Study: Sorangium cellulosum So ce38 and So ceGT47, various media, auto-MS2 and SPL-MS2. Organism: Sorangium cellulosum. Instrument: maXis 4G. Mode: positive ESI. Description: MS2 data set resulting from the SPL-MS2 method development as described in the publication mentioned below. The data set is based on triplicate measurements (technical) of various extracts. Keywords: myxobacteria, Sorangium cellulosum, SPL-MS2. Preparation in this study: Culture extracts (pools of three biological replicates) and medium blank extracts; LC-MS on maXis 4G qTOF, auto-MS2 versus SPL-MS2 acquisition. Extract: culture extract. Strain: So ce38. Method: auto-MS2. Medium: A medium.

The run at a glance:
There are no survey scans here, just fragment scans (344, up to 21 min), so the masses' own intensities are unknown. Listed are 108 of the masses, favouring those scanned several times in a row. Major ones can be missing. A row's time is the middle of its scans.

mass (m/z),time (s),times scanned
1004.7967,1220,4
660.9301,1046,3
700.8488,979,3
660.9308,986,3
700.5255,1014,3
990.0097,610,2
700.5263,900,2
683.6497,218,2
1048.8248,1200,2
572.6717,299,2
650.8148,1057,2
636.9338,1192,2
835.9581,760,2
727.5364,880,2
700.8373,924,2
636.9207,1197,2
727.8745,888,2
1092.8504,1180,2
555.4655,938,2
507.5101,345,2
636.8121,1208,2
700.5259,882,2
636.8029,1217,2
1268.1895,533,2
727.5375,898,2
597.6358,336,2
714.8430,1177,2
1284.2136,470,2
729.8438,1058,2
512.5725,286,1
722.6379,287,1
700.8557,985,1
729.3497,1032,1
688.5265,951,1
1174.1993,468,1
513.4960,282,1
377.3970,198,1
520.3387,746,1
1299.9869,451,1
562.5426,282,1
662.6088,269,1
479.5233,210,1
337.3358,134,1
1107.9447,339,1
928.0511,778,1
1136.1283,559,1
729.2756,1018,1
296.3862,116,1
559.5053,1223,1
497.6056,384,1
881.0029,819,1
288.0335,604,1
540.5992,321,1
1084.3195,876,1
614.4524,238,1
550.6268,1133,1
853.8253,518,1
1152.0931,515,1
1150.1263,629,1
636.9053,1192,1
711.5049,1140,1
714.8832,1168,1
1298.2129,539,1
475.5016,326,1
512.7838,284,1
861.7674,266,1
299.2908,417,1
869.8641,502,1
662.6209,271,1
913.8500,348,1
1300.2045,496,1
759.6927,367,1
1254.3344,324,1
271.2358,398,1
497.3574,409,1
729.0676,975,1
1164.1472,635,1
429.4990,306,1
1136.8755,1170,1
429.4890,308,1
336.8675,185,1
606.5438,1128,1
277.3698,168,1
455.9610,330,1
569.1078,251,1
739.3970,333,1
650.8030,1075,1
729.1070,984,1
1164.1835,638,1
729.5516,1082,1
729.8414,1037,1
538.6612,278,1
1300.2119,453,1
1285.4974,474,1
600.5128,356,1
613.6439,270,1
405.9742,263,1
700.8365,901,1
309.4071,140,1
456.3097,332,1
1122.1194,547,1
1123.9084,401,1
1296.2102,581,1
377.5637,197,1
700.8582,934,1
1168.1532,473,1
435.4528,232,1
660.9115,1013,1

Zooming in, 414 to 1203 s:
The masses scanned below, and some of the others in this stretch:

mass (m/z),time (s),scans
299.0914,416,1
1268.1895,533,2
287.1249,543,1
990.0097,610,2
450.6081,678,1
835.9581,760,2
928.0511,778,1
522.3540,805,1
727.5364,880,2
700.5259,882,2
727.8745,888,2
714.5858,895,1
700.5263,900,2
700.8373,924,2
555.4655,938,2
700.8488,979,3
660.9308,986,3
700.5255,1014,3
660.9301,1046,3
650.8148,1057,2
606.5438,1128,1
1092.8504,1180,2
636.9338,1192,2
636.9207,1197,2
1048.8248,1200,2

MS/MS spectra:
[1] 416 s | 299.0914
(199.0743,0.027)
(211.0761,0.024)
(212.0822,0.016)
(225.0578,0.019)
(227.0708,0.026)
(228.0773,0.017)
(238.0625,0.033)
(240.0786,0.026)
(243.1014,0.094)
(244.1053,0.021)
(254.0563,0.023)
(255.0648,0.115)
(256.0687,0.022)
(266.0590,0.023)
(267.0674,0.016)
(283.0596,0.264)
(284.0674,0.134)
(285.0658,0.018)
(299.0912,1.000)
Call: C17H15O5+; most likely C17H14O5 as [M+H]+. No structure assigned.
Candidates for C17H14O5 [M+H]+, with the chance of each: 3-(3,4-dimethoxyphenyl)-7-hydroxy-2H-chromen-2-one, COc1ccc(-c2cc3ccc(O)cc3oc2=O)cc1OC, p=15%; COc1cc2occ(-c3ccc(O)cc3)c(=O)c2cc1OC, p=7%; something else, p=78%
Annotated peaks: m/z 199.0743 C13H11O2+; m/z 211.0761 C14H11O2+ loss of C3H4O3; m/z 227.0708 C14H11O3+ loss of C3H4O2; m/z 238.0625 C15H10O3+•; m/z 243.1014 C15H15O3+ loss of C2O2; m/z 255.0648 C15H11O4+ loss of C2H4O; m/z 283.0596 C16H11O5+ loss of CH4; m/z 284.0674 C16H12O5+•; m/z 299.0912 precursor

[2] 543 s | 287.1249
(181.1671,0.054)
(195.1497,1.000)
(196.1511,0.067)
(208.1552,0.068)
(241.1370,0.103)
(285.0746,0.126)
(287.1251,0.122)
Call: Formula candidates: C10H24O7P+, score 0.10.

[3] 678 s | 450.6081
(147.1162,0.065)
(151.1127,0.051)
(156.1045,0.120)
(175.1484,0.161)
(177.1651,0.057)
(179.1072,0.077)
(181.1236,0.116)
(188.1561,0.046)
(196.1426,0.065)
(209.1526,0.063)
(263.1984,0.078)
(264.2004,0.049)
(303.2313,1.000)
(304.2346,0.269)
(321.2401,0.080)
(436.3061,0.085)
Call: By mass alone: 151.1127 C10H15O+, 147.1162 C11H15+.

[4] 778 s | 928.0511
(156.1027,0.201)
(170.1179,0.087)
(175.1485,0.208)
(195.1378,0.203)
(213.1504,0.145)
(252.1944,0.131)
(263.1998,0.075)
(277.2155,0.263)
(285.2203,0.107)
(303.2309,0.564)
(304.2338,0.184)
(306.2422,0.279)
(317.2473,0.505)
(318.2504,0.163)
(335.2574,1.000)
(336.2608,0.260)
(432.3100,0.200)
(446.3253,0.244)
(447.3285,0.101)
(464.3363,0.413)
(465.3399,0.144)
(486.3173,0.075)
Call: By mass alone: 156.1027 C8H14NO2+.

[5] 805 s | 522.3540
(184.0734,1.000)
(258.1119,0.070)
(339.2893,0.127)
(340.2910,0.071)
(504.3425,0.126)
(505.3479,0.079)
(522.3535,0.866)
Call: Ion formula C26H53NO7P+; adduct and structure open.
Annotated peaks: m/z 184.0734 C5H15NO4P+; m/z 339.2893 C21H39O3+; m/z 504.3425 C26H51NO6P+ loss of H2O; m/z 522.3535 precursor

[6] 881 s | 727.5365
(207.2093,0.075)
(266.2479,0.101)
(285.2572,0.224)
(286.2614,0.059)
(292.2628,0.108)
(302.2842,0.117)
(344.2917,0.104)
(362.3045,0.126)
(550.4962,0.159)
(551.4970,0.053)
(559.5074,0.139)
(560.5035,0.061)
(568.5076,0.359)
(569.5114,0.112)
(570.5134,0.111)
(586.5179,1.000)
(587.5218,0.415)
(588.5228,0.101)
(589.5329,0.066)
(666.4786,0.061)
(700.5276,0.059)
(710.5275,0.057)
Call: C40H76N2O7P+; most likely C40H75N2O7P as [M+H]+. No structure assigned. Likely class: Organic phosphoric acids and derivatives.
Annotated peaks: m/z 207.2093 C15H27+; m/z 266.2479 C17H32NO+; m/z 285.2572 C21H33+; m/z 292.2628 C19H34NO+; m/z 302.2842 C21H36N+; m/z 362.3045 C23H40NO2+; m/z 560.5035 C36H66NO3+; m/z 568.5076 C38H66NO2+; m/z 586.5179 C38H68NO3+; m/z 700.5276 C39H75NO7P+ loss of HCN

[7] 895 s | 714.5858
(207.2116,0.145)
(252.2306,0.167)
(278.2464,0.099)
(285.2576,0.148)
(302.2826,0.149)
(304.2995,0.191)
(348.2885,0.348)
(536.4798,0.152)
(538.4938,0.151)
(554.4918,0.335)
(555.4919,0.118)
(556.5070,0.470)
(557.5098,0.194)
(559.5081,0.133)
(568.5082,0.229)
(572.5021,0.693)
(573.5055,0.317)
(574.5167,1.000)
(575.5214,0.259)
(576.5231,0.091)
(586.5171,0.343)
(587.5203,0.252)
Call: Tentative composition C41H80NO8+.
Annotated peaks: m/z 207.2116 C15H27+; m/z 252.2306 C16H30NO+; m/z 278.2464 C18H32NO+; m/z 285.2576 C21H33+; m/z 302.2826 C21H36N+; m/z 304.2995 C21H38N+; m/z 348.2885 C22H38NO2+; m/z 568.5082 C38H66NO2+; m/z 586.5171 C38H68NO3+; m/z 587.5203 C35H71O6+

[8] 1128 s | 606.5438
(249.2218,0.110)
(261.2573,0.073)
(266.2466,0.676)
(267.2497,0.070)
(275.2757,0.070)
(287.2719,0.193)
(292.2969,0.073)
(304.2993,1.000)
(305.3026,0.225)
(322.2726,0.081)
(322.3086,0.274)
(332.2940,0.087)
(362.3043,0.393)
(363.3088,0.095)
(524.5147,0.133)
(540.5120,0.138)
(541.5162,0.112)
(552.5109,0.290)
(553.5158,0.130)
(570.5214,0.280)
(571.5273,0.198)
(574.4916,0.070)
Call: Ion formula C38H72NO4+; adduct and structure open.
Annotated peaks: m/z 249.2218 C17H29O+; m/z 261.2573 C19H33+; m/z 266.2466 C17H32NO+; m/z 287.2719 C21H35+; m/z 304.2993 C21H38N+; m/z 322.2726 C20H36NO2+; m/z 322.3086 C21H40NO+; m/z 332.2940 C22H38NO+; m/z 362.3043 C23H40NO2+; m/z 540.5120 C37H66NO+; m/z 541.5162 C34H69O4+ loss of C4H3N; m/z 570.5214 C38H68NO2+ loss of 2 H2O

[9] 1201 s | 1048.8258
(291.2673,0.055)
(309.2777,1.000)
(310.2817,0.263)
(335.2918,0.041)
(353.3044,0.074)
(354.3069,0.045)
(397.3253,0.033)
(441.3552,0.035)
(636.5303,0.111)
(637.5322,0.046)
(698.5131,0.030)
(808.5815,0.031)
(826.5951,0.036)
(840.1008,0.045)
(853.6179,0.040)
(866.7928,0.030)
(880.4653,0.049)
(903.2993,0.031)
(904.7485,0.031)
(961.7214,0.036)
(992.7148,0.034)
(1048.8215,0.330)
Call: Tentative composition C58H114NO14+.
Candidates for C58H110O14 [M+NH4]+, with the chance of each: CCCCCCCCC=CCCCCCCCC(=O)OCCOCCOCCOCCOCCOCCOCCOCCOCCOCCOCCOC(=O)CCCCCCCC=CCCCCCCCC (in silico), p=20%; something else, p=80%
Annotated peaks: m/z 291.2673 C20H35O+; m/z 309.2777 C20H37O2+; m/z 335.2918 C22H39O2+; m/z 353.3044 C22H41O3+; m/z 636.5303 C39H72O6+•; m/z 853.6179 C45H89O14+; m/z 1048.8215 precursor

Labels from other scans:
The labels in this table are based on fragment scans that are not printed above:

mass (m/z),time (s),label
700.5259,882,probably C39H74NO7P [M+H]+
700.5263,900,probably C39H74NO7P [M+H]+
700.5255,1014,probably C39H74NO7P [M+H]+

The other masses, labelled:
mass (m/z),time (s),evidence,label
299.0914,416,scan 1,probably C17H14O5 [M+H]+
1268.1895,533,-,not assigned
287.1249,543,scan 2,not assigned
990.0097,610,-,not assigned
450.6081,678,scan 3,not assigned
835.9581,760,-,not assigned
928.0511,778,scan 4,not assigned
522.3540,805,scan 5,C26H53NO7P+
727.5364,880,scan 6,probably C40H75N2O7P [M+H]+
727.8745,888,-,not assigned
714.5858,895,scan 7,tentatively C41H80NO8+
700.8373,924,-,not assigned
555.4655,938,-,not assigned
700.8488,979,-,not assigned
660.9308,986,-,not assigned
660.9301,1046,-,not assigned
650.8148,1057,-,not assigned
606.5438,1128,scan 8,C38H72NO4+
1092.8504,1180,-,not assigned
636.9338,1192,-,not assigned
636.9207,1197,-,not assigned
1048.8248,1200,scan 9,tentatively C58H114NO14+